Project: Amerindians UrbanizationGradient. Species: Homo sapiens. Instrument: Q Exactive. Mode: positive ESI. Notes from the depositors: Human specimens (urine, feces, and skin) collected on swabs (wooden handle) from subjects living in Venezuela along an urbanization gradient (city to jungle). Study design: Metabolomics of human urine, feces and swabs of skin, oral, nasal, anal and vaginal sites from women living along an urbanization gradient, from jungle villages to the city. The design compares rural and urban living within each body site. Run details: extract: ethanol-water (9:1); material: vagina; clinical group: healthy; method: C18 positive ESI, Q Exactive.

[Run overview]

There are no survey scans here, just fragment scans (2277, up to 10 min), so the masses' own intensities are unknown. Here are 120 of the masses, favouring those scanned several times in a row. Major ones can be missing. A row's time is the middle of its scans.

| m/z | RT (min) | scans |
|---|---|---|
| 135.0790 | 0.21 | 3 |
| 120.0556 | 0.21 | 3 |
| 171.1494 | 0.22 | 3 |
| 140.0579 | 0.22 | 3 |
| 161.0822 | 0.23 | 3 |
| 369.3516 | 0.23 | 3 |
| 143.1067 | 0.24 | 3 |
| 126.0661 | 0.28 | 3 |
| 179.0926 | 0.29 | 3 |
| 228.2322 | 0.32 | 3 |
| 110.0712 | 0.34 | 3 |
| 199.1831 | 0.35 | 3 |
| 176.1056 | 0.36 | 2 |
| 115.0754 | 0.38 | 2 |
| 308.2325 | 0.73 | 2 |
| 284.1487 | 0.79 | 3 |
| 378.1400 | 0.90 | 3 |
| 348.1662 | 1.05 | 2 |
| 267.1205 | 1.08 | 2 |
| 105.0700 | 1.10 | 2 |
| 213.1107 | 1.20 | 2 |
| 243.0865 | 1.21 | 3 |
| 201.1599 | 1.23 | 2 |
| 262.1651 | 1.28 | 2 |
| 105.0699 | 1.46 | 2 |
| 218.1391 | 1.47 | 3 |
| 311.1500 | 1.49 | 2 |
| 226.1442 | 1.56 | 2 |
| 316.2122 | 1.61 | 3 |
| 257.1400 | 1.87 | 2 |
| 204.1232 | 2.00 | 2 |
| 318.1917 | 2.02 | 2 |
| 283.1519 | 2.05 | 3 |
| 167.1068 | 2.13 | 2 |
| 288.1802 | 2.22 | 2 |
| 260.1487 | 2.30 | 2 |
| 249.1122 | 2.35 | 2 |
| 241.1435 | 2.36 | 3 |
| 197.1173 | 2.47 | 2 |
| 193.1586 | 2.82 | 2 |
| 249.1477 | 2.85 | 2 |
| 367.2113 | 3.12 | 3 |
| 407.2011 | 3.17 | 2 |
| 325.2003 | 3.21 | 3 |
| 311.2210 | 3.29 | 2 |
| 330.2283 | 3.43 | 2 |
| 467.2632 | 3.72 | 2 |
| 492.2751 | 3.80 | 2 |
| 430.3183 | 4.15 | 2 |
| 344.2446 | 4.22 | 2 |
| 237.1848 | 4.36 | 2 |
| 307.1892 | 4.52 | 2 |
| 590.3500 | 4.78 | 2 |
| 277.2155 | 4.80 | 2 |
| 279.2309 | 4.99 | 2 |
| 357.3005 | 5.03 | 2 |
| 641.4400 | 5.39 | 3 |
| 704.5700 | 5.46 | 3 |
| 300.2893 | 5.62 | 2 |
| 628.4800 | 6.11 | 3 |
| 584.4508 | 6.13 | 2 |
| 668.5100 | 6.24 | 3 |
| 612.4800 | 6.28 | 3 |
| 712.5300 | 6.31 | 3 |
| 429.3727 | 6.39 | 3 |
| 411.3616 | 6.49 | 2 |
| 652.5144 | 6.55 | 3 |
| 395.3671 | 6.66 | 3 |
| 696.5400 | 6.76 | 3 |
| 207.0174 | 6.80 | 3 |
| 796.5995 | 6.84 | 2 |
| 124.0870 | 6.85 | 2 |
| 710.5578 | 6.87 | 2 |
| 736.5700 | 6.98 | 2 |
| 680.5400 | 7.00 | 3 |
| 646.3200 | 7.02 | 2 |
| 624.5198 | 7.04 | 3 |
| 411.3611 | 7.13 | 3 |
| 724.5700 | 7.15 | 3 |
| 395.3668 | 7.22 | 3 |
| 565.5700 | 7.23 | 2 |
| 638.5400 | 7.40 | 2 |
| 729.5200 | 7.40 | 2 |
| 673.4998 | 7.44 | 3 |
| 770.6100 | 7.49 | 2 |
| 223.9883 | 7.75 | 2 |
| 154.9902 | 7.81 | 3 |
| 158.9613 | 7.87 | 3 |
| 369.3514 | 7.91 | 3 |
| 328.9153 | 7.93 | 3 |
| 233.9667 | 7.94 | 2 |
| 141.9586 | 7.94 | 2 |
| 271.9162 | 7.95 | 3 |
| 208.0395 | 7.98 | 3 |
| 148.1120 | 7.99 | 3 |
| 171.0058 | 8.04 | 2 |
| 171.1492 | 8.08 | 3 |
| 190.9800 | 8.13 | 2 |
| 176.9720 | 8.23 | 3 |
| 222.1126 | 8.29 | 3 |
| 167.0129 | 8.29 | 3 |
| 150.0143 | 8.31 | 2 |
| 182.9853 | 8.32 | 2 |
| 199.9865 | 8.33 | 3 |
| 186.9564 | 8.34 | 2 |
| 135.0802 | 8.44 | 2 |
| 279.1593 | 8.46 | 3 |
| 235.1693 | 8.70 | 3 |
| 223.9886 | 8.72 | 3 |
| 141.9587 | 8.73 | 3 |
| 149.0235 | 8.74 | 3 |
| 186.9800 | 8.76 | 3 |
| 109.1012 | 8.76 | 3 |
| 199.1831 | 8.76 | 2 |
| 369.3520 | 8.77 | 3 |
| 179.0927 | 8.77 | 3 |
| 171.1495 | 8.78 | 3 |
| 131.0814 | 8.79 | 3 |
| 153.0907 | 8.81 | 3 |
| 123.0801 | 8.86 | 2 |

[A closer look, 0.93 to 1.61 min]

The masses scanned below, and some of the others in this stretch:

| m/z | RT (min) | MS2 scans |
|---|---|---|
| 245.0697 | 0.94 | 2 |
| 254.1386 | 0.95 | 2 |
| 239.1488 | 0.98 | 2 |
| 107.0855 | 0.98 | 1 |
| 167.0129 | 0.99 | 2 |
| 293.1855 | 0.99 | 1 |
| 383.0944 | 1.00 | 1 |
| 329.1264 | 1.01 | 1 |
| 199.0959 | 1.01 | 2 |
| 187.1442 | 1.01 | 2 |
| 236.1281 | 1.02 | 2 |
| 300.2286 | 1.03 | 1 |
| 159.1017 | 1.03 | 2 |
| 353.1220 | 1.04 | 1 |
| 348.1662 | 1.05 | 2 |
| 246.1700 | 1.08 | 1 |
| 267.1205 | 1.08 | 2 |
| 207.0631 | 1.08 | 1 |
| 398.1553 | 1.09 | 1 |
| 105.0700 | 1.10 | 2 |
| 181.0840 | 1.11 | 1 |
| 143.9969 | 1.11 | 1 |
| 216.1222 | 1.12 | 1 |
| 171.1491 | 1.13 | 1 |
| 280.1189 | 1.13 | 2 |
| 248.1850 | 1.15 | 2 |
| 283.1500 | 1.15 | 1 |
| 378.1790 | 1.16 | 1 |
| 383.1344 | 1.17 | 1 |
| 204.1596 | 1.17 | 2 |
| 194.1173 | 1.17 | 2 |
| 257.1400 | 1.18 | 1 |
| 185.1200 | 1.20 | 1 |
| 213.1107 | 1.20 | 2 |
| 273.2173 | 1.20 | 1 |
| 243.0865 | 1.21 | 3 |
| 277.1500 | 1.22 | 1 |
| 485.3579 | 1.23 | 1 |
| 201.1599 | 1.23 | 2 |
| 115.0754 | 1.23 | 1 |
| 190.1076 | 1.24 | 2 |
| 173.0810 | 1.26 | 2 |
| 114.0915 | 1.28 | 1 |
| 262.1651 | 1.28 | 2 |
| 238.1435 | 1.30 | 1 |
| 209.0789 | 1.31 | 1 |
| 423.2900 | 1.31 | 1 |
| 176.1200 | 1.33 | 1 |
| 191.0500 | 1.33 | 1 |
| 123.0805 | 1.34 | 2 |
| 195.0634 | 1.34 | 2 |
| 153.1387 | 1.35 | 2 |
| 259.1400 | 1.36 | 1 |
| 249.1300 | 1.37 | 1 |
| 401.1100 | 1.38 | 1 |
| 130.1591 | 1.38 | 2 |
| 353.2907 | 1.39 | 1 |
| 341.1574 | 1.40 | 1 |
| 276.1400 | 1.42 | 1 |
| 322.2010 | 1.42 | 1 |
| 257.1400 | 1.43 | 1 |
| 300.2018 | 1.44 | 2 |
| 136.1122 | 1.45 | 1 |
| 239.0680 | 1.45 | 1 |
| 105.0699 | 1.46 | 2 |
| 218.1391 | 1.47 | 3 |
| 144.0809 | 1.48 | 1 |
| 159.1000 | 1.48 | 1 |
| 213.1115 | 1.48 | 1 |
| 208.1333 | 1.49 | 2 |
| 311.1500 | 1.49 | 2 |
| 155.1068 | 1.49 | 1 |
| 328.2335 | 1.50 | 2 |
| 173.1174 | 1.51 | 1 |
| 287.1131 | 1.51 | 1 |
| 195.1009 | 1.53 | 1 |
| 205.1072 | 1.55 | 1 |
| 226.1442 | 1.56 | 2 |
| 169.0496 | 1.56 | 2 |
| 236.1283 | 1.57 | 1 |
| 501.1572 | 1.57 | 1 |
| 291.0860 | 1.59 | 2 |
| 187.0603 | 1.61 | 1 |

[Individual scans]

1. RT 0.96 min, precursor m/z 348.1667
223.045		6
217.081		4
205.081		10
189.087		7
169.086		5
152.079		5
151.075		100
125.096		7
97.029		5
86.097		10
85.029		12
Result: The ion is C15H26NO8+. Estimated probability 1.00. Likely class: Organooxygen compounds.
Fragment ions: 85.029 = C4H5O2+ | 97.029 = C5H5O2+ | 151.075 = C9H11O2+ loss of C6H15NO6 | 169.086 = C9H13O3+ loss of C6H13NO5 | 223.045 = C7H11O8+ loss of C8H15N

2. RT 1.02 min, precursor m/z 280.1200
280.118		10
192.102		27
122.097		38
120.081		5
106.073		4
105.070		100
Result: C14H18NO5+; most likely C14H17NO5 as [M+H]+. No structure assigned. Estimated probability 0.73.
Fragment ions: 105.070 = C8H9+ loss of C6H9NO5 | 120.081 = C8H10N+ loss of C6H8O5 | 122.097 = C8H12N+ loss of C6H6O5 | 192.102 = C11H14NO2+ loss of C3H4O3 | 280.118 = C14H18NO5+ precursor

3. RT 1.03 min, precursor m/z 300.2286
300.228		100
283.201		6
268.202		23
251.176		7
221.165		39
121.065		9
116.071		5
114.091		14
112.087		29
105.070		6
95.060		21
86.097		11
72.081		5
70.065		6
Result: Ion formula probably C15H30N3O3+. Estimated probability 0.78.
Fragment ions: 70.065 = C4H8N+ | 72.081 = C4H10N+ | 86.097 = C5H12N+ | 95.060 = C5H7N2+ | 105.070 = C8H9+ | 112.087 = C5H10N3+ loss of C10H20O3 | 114.091 = C6H12NO+ loss of C9H18N2O2 | 116.071 = C5H10NO2+ loss of C10H20N2O | 121.065 = C8H9O+ | 221.165 = C13H21N2O+ | 251.176 = C14H23N2O2+ | 268.202 = C14H26N3O2+ loss of CH4O | 283.201 = C15H27N2O3+ loss of NH3 | 300.228 = C15H30N3O3+ precursor

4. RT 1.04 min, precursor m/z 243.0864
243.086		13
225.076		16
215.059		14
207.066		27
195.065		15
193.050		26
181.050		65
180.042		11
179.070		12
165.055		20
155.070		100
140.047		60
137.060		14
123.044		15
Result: C11H15O6+; most likely C11H14O6 as [M+H]+. No structure assigned. Estimated probability 0.99. Likely class: Organooxygen compounds.
Fragment ions: 123.044 = C7H7O2+ loss of C4H8O4 | 137.060 = C8H9O2+ loss of C3H6O4 | 140.047 = C7H8O3+• | 155.070 = C8H11O3+ loss of C3H4O3 | 165.055 = C9H9O3+ loss of C2H6O3 | 179.070 = C10H11O3+ loss of CH2O2 + H2O | 180.042 = C9H8O4+• | 181.050 = C9H9O4+ loss of C2H6O2 | 193.050 = C10H9O4+ | 195.065 = C10H11O4+ loss of CH4O2 | 207.066 = C11H11O4+ loss of 2 H2O | 225.076 = C11H13O5+ loss of H2O | 243.086 = C11H15O6+ precursor
Candidates for C11H14O6 [M+H]+, with the chance of each: 2,3-dihydroxy-1-(4-hydroxy-3,5-dimethoxyphenyl)propan-1-one, COc1cc(C(=O)C(O)CO)cc(OC)c1O 0.48 | methyl 2-hydroxy-2-(4-hydroxy-3,5-dimethoxyphenyl)acetate, COC(=O)C(O)c1cc(OC)c(O)c(OC)c1 0.04 | other 0.48

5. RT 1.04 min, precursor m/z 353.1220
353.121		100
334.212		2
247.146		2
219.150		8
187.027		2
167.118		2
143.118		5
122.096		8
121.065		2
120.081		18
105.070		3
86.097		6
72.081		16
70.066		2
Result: Ranked ion formulas (unconfirmed): C11H22N4O7P+, score 0.09. Fragments with one fitting formula: 143.118 C7H15N2O+, 122.096 C8H12N+, 120.081 C8H10N+, 105.070 C8H9+, 86.097 C5H12N+, 72.081 C4H10N+, 70.066 C4H8N+. Commonly read as 120.081 (phenylalanine immonium), 86.097 (leucine or isoleucine immonium), though other structures fit.

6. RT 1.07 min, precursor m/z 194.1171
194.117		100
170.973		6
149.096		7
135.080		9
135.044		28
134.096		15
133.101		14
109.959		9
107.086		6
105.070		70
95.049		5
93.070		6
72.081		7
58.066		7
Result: The ion is C11H16NO2+. Estimated probability 1.00.
Fragment ions: 58.066 = C3H8N+ loss of C8H8O2 | 72.081 = C4H10N+ loss of C7H6O2 | 93.070 = C7H9+ loss of C4H7NO2 | 95.049 = C6H7O+ loss of C5H9NO | 105.070 = C8H9+ loss of C3H7NO2 | 107.086 = C8H11+ loss of C3H5NO2 | 134.096 = C9H12N+ loss of C2H4O2 | 135.044 = C8H7O2+ loss of C3H9N | 135.080 = C9H11O+ loss of C2H5NO | 149.096 = C10H13O+ loss of CH3NO | 194.117 = C11H16NO2+ precursor

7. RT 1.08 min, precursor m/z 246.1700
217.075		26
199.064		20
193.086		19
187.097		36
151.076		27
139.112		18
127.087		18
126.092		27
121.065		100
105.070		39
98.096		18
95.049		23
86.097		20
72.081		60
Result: The ion is C12H24NO4+. Estimated probability 0.99.
Fragment ions: 72.081 = C4H10N+ loss of C8H14O4 | 86.097 = C5H12N+ loss of C7H12O4 | 95.049 = C6H7O+ | 98.096 = C6H12N+ loss of C6H12O4 | 105.070 = C8H9+ | 121.065 = C8H9O+ | 126.092 = C7H12NO+ loss of C5H12O3 | 139.112 = C9H15O+ loss of C3H9NO3 | 151.076 = C9H11O2+ | 187.097 = C9H15O4+ loss of C3H9N

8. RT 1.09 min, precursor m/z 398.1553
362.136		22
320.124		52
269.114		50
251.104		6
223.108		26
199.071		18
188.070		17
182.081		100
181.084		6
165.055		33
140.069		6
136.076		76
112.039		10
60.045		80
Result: C17H24N3O8+; most likely C17H23N3O8 as [M+H]+. No structure assigned. Estimated probability 1.00. Likely class: Polypeptides.
Fragment ions: 60.045 = C2H6NO+ | 112.039 = C5H6NO2+ | 136.076 = C8H10NO+ | 165.055 = C9H9O3+ | 182.081 = C9H12NO3+ | 188.070 = C11H10NO2+ | 199.071 = C8H11N2O4+ loss of C9H13NO4 | 223.108 = C11H15N2O3+ loss of C6H9NO5 | 251.104 = C12H15N2O4+ loss of C5H9NO4 | 269.114 = C12H17N2O5+ loss of C5H7NO3 | 320.124 = C15H18N3O5+ loss of C2H6O3 | 362.136 = C17H20N3O6+ loss of 2 H2O
Candidates for C17H23N3O8 [M+H]+, with the chance of each: CC(=O)NC(CO)C(=O)NC(CO)C(=O)NC(Cc1ccc(O)cc1)C(=O)O (in silico) 0.11 | Glu-Ser-Tyr, NC(CCC(=O)O)C(=O)NC(CO)C(=O)NC(Cc1ccc(O)cc1)C(=O)O 0.07 | other 0.82

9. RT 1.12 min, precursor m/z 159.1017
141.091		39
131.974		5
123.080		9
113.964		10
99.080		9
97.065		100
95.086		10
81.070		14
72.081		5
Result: C8H15O3+; most likely C8H14O3 as [M+H]+. No structure assigned. Estimated probability 0.96.
Fragment ions: 81.070 = C6H9+ loss of C2H6O3 | 95.086 = C7H11+ loss of CH2O2 + H2O | 97.065 = C6H9O+ loss of C2H6O2 | 99.080 = C6H11O+ loss of C2H4O2 | 141.091 = C8H13O2+ loss of H2O

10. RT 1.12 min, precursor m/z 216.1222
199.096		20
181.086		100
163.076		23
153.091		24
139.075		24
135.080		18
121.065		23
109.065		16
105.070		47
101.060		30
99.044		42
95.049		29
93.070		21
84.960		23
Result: C10H18NO4+; most likely C10H14O4 as [M+NH4]+. No structure assigned. Estimated probability 0.97.
Fragment ions: 93.070 = C7H9+ loss of C3H9NO4 | 95.049 = C6H7O+ loss of C4H11NO3 | 99.044 = C5H7O2+ loss of C5H11NO2 | 101.060 = C5H9O2+ loss of C5H9NO2 | 105.070 = C8H9+ | 109.065 = C7H9O+ loss of C3H9NO3 | 121.065 = C8H9O+ | 135.080 = C9H11O+ | 139.075 = C8H11O2+ loss of C2H7NO2 | 153.091 = C9H13O2+ loss of CH5NO2 | 163.076 = C10H11O2+ loss of 2 H2O + NH3 | 181.086 = C10H13O3+ loss of H2O + NH3 | 199.096 = C10H15O4+ loss of NH3
Candidates for C10H14O4 [M+NH4]+, with the chance of each: 1-(2-methyl-5-oxooxolan-2-yl)pentane-1,4-dione, CC(=O)CCC(=O)C1(C)CCC(=O)O1 0.23 | CC1C2OC3(C)CC(=O)C1CC3(O)O2 0.03 | other 0.74

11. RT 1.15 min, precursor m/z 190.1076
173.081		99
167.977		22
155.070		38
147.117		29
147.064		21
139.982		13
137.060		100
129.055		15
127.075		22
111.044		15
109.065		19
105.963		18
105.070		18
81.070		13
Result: C8H16NO4+; most likely C8H12O4 as [M+NH4]+. No structure assigned. Estimated probability 0.91.
Fragment ions: 81.070 = C6H9+ loss of C2H7NO4 | 109.065 = C7H9O+ | 111.044 = C6H7O2+ | 127.075 = C7H11O2+ loss of CH5NO2 | 129.055 = C6H9O3+ loss of C2H7NO | 137.060 = C8H9O2+ loss of 2 H2O + NH3 | 155.070 = C8H11O3+ loss of H2O + NH3 | 173.081 = C8H13O4+ loss of NH3

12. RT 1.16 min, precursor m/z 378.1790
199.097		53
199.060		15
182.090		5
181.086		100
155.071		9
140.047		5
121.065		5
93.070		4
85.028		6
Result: Fragments with one fitting formula: 155.071 C8H11O3+, 85.028 C4H5O2+.

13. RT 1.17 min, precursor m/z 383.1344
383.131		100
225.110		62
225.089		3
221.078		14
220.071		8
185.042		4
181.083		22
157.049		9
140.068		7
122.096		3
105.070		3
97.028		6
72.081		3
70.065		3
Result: Ion formula probably C16H24NaO9+. Estimated probability 0.66.
Fragment ions: 97.028 = C5H5O2+ | 105.070 = C8H9+ | 157.049 = C7H9O4+ | 181.083 = C8H14NaO3+ | 185.042 = C6H10NaO5+ loss of C10H14O4 | 220.071 = C10H13NaO4+• | 221.078 = C10H14NaO4+ loss of C6H10O5 | 225.110 = C10H18NaO4+ loss of C6H6O5 | 383.131 = C16H24NaO9+ precursor

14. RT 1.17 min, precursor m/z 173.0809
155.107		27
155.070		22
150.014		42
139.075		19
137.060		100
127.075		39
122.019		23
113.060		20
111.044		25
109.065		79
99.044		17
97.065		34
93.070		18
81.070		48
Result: Comes out with scan 11, and the two masses fit one molecule, C8H12O4, as [M+NH4]+ there and [M+H]+ here. The ion is then C8H13O4+.
Fragment ions: 81.070 = C6H9+ loss of C2H4O4 | 93.070 = C7H9+ loss of CH4O4 | 97.065 = C6H9O+ loss of C2H4O3 | 99.044 = C5H7O2+ loss of C3H6O2 | 109.065 = C7H9O+ loss of CH2O2 + H2O | 111.044 = C6H7O2+ loss of C2H6O2 | 113.060 = C6H9O2+ loss of C2H4O2 | 127.075 = C7H11O2+ loss of CH2O2 | 137.060 = C8H9O2+ loss of 2 H2O | 155.070 = C8H11O3+ loss of H2O

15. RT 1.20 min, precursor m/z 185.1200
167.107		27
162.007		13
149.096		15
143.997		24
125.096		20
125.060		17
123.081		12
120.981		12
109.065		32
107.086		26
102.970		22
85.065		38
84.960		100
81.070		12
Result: Unknown.

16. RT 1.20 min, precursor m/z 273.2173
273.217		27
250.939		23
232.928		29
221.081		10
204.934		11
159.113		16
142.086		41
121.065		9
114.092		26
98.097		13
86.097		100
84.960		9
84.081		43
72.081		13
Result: Ion formula probably C14H29N2O3+. Estimated probability 0.63.
Fragment ions: 72.081 = C4H10N+ | 84.081 = C5H10N+ loss of C9H19NO3 | 86.097 = C5H12N+ loss of C9H17NO3 | 98.097 = C6H12N+ loss of C8H17NO3 | 114.092 = C6H12NO+ loss of C8H17NO2 | 121.065 = C8H9O+ | 142.086 = C7H12NO2+ loss of C7H17NO | 159.113 = C7H15N2O2+ loss of C7H14O | 273.217 = C14H29N2O3+ precursor

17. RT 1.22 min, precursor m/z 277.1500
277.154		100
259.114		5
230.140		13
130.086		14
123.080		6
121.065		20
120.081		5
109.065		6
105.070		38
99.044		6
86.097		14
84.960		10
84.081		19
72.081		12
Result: Ranked ion formulas (unconfirmed): C10H21N4O5+, score 0.63. Top candidate: [M+H]+ of C10H20N4O5. Assuming C10H21N4O5+: fragment formulas: 130.086 C6H12NO2+, 121.065 C8H9O+, 120.081 C8H10N+, 109.065 C7H9O+, 105.070 C8H9+, 99.044 C5H7O2+, 86.097 C5H12N+, 84.081 C5H10N+, 72.081 C4H10N+.

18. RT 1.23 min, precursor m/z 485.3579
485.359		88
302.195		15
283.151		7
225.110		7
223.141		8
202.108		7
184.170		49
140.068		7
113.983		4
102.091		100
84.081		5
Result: C26H49N2O6+; most likely C26H48N2O6 as [M+H]+. No structure assigned. Estimated probability 0.95.
Fragment ions: 84.081 = C5H10N+ | 102.091 = C5H12NO+ | 113.983 = C3NO4+ | 184.170 = C11H22NO+ | 202.108 = C9H16NO4+ | 302.195 = C15H28NO5+ loss of C11H21NO | 485.359 = C26H49N2O6+ precursor
Candidates for C26H48N2O6 [M+H]+, with the chance of each: CC1(C)CC(OC(=O)CCC(=O)OC2CC(C)(C)N(CCO)C(C)(C)C2)CC(C)(C)N1CCO 0.49 | CCON1C(C)(C)CC(OC(=O)CCC(=O)OC2CC(C)(C)N(OCC)C(C)(C)C2)CC1(C)C 0.05 | other 0.46

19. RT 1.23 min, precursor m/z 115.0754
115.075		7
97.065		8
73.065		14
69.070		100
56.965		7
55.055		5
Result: C6H11O2+; most likely C6H10O2 as [M+H]+. No structure assigned. Estimated probability 0.97. Likely class: Lactones.
Fragment ions: 55.055 = C4H7+ loss of C2H4O2 | 69.070 = C5H9+ loss of CH2O2 | 73.065 = C4H9O+ loss of C2H2O | 97.065 = C6H9O+ loss of H2O | 115.075 = C6H11O2+ precursor
Candidates for C6H10O2 [M+H]+, with the chance of each: Caprolactone, O=C1CCCCCO1 0.27 | 5-Hexanolide, CC1CCCC(=O)O1 0.05 | Gamma-Caprolactone, CCC1CCC(=O)O1 0.04 | other 0.64

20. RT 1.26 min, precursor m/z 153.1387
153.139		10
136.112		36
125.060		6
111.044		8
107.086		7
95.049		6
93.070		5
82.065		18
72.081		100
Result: The ion is C9H17N2+. Estimated probability 1.00.
Fragment ions: 72.081 = C4H10N+ loss of C5H7N | 82.065 = C5H8N+ loss of C4H9N | 93.070 = C7H9+ loss of C2H8N2 | 107.086 = C8H11+ loss of CH6N2 | 136.112 = C9H14N+ loss of NH3 | 153.139 = C9H17N2+ precursor

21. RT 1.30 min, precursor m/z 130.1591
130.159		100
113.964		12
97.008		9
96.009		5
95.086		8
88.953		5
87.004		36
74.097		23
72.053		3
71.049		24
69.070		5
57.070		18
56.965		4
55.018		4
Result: The ion is C8H20N+. A better scan would help confirm this.

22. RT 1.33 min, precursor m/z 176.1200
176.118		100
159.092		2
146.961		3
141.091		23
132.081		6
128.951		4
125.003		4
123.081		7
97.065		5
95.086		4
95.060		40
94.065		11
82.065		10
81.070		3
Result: C10H14N3+; most likely C10H13N3 as [M+H]+. No structure assigned. Estimated probability 0.89.
Fragment ions: 81.070 = C6H9+ loss of C4H5N3 | 82.065 = C5H8N+ loss of C5H6N2 | 94.065 = C6H8N+ loss of C4H6N2 | 95.060 = C5H7N2+ loss of C5H7N | 95.086 = C7H11+ loss of C3H3N3 | 132.081 = C9H10N+ loss of CH4N2 | 159.092 = C10H11N2+ loss of NH3 | 176.118 = C10H14N3+ precursor

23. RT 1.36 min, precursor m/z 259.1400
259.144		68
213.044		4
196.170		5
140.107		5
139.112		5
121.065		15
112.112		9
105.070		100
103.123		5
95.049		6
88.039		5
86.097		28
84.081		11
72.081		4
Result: Ranked ion formulas (unconfirmed): C10H19N4O4+, score 0.27. Fragments with one fitting formula: 112.112 C7H14N+, 105.070 C8H9+, 103.123 C5H15N2+, 86.097 C5H12N+, 84.081 C5H10N+. Commonly read as 86.097 (leucine or isoleucine immonium), though other structures fit.

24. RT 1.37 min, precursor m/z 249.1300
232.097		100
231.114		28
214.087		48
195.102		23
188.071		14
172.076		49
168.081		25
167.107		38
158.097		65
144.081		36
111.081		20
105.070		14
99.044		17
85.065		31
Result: Fragments with one fitting formula: 111.081 C7H11O+, 105.070 C8H9+, 85.065 C5H9O+.

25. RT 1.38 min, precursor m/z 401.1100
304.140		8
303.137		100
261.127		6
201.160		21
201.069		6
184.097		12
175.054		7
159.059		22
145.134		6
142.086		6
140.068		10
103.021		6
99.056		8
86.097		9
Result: Ion formula probably C18H22KN2O6+. This ion alone may not settle the call. Much of the strong signal is not assigned to this ion.

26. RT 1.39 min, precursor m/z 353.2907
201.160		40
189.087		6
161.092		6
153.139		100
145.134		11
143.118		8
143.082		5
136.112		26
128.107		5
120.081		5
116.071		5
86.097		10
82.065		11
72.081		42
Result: Ranked ion formulas (unconfirmed): C19H37N4O2+, score 0.23. Fragments with one fitting formula: 153.139 C9H17N2+, 145.134 C7H17N2O+, 143.118 C7H15N2O+, 143.082 C6H11N2O2+, 136.112 C9H14N+, 116.071 C5H10NO2+, 86.097 C5H12N+, 82.065 C5H8N+, 72.081 C4H10N+.

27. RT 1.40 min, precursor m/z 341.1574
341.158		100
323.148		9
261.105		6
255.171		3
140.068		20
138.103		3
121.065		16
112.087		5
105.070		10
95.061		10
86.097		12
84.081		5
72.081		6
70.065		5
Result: Neutral losses: H2O to 323.148. Fragments with one fitting formula: 105.070 C8H9+, 95.061 C5H7N2+, 86.097 C5H12N+, 84.081 C5H10N+, 72.081 C4H10N+, 70.065 C4H8N+. Commonly read as 86.097 (leucine or isoleucine immonium), 84.081 (lysine or pipecolate immonium), 70.065 (proline immonium), though other structures fit.

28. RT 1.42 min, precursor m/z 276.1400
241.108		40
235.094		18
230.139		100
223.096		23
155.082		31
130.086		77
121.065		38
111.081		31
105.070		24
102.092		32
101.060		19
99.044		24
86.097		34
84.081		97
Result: Fragments with one fitting formula: 111.081 C7H11O+, 105.070 C8H9+, 102.092 C5H12NO+, 86.097 C5H12N+, 84.081 C5H10N+. Commonly read as 86.097 (leucine or isoleucine immonium), 84.081 (lysine or pipecolate immonium), though other structures fit.

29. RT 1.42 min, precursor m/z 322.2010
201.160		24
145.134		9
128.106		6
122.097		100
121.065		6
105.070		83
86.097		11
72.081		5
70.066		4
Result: Ion formula probably C18H28NO4+. Estimated probability 0.79.
Fragment ions: 70.066 = C4H8N+ | 72.081 = C4H10N+ | 86.097 = C5H12N+ | 105.070 = C8H9+ | 121.065 = C8H9O+ | 122.097 = C8H12N+ | 128.106 = C7H14NO+ loss of C11H14O3
Candidates for C18H27NO4 [M+H]+, with the chance of each: 3,6-Ditigloyloxytropane, CC=C(C)C(=O)OC1CC2CC(OC(=O)C(C)=CC)C(C1)N2C 0.16 | CC(C)(C)OC(=O)N(CCc1ccccc1)C(=O)OC(C)(C)C 0.03 | other 0.81

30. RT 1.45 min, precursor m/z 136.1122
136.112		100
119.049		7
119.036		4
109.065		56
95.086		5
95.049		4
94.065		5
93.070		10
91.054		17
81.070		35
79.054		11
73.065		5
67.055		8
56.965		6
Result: The ion is C9H14N+. Estimated probability 0.95.
Fragment ions: 67.055 = C5H7+ loss of C4H7N | 79.054 = C6H7+ loss of C3H7N | 81.070 = C6H9+ loss of C3H5N | 91.054 = C7H7+ loss of C2H7N | 93.070 = C7H9+ loss of C2H5N | 94.065 = C6H8N+ loss of C3H6 | 95.086 = C7H11+ loss of C2H3N | 136.112 = C9H14N+ precursor

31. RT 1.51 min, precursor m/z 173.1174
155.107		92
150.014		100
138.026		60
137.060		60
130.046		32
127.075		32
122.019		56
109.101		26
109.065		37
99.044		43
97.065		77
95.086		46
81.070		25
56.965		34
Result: Neutral losses: H2O to 155.107, C2H6O to 127.075, CH2O2 + H2O to 109.101. Fragments with one fitting formula: 109.101 C8H13+, 95.086 C7H11+, 81.070 C6H9+.

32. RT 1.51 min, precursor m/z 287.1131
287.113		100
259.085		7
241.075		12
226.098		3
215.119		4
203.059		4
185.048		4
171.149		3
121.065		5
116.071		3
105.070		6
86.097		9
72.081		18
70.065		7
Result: Fragments with one fitting formula: 116.071 C5H10NO2+, 105.070 C8H9+, 86.097 C5H12N+, 72.081 C4H10N+, 70.065 C4H8N+. Commonly read as 86.097 (leucine or isoleucine immonium), 70.065 (proline immonium), though other structures fit.

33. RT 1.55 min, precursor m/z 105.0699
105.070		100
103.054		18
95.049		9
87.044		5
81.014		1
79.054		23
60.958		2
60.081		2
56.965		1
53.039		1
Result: The ion is C8H9+. May be an in-source fragment.

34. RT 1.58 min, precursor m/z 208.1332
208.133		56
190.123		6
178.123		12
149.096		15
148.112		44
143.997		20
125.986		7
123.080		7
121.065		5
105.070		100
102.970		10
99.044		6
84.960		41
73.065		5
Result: Ion formula probably C12H18NO2+. Estimated probability 0.74.
Fragment ions: 73.065 = C4H9O+ loss of C8H9NO | 99.044 = C5H7O2+ loss of C7H11N | 105.070 = C8H9+ loss of C4H9NO2 | 121.065 = C8H9O+ loss of C4H9NO | 148.112 = C10H14N+ loss of C2H4O2 | 149.096 = C10H13O+ loss of C2H5NO | 178.123 = C11H16NO+ loss of CH2O | 190.123 = C12H16NO+ loss of H2O | 208.133 = C12H18NO2+ precursor

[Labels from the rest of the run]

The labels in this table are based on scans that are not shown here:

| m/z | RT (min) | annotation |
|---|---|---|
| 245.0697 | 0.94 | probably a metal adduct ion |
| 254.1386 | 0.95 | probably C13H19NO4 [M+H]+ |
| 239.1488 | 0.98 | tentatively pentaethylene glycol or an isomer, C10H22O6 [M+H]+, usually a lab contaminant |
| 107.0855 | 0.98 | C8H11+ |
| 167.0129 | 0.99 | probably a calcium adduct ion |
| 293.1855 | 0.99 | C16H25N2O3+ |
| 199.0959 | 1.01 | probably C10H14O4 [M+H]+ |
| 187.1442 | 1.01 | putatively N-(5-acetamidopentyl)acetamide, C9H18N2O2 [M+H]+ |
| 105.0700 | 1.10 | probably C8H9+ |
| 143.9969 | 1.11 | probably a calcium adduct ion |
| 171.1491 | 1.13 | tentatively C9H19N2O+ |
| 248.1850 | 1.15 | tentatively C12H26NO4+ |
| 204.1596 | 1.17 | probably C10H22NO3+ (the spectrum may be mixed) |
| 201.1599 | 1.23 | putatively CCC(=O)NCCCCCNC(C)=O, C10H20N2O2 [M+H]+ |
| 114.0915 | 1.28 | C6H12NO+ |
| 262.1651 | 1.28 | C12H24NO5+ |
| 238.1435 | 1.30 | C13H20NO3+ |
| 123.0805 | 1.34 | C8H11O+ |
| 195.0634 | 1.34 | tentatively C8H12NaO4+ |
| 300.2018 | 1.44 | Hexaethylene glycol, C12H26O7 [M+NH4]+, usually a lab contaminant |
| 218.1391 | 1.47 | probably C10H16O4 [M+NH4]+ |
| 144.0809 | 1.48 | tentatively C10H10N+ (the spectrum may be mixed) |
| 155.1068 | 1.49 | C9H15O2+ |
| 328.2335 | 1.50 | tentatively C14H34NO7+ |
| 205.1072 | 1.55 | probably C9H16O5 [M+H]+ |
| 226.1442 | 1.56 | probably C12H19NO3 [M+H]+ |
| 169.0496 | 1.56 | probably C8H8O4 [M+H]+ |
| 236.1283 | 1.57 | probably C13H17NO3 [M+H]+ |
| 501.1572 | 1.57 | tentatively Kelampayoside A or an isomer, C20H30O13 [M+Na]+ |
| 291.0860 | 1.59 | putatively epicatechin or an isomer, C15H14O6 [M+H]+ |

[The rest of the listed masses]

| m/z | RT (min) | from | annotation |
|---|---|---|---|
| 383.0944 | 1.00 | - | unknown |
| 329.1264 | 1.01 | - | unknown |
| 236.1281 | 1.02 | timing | probably [M+H-H2O]+ of the molecule that gives 254.1386 (C13H19NO4) |
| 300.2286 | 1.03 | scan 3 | tentatively C15H30N3O3+ |
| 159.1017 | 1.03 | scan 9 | probably C8H14O3 [M+H]+ |
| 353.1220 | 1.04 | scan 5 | unknown |
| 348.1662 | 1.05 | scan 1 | C15H26NO8+ |
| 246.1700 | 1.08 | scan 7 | C12H24NO4+ |
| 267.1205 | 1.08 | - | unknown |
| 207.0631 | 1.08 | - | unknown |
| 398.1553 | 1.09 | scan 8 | probably C17H23N3O8 [M+H]+ |
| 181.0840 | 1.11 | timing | probably [M+Na]+ of the molecule that gives 159.1017 (C8H14O3) |
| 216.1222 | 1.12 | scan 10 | probably C10H14O4 [M+NH4]+ |
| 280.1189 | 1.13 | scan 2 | probably C14H17NO5 [M+H]+ |
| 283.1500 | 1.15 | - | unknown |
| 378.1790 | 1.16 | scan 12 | unknown |
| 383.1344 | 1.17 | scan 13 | tentatively C16H24NaO9+ |
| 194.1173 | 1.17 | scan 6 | C11H16NO2+ |
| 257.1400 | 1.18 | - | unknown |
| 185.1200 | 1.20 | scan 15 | unknown |
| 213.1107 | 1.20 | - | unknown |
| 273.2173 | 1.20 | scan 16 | tentatively C14H29N2O3+ |
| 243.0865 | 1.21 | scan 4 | probably C11H14O6 [M+H]+ |
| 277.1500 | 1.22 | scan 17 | unknown |
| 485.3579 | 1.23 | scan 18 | probably C26H48N2O6 [M+H]+ |
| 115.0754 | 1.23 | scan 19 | probably C6H10O2 [M+H]+ |
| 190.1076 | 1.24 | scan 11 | probably C8H12O4 [M+NH4]+ |
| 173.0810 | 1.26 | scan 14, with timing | probably [M+H]+ of the molecule that gives 190.1076 (C8H12O4) |
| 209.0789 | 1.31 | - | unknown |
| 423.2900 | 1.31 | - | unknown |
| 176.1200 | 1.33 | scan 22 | probably C10H13N3 [M+H]+ |
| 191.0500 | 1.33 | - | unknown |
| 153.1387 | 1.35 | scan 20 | C9H17N2+ |
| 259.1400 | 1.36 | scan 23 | unknown |
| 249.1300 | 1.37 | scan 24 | unknown |
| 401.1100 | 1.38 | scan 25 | tentatively C18H22KN2O6+ (the spectrum may be mixed) |
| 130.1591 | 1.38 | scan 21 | probably C8H20N+ |
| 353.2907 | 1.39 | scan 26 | unknown |
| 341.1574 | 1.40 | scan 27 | unknown |
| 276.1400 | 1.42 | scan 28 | unknown |
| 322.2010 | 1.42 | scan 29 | tentatively C18H28NO4+ |
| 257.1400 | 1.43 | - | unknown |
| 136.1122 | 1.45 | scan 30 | C9H14N+ |
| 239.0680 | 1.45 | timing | probably [M+K]+ of the molecule that gives 218.1391 (C10H16O4) |
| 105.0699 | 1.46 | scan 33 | probably C8H9+ |
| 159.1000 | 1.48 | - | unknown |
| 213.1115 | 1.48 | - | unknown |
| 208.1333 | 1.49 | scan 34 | tentatively C12H18NO2+ |
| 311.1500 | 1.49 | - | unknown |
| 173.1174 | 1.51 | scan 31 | unknown |
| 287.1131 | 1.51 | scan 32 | unknown |
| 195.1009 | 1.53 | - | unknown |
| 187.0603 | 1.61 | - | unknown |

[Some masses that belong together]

- At 0.95 min, 2 masses probably come from one molecule, C13H19NO4: 254.1386 [M+H]+ and 236.1281 [M+H-H2O]+.
- At 1.03 min, 2 masses probably come from one molecule, C8H14O3: 159.1017 [M+H]+ and 181.0840 [M+Na]+.
- At 1.24 min, 2 masses probably come from one molecule, C8H12O4: 190.1076 [M+NH4]+ and 173.0810 [M+H]+.
- At 1.47 min, 2 masses probably come from one molecule, C10H16O4: 218.1391 [M+NH4]+ and 239.0680 [M+K]+.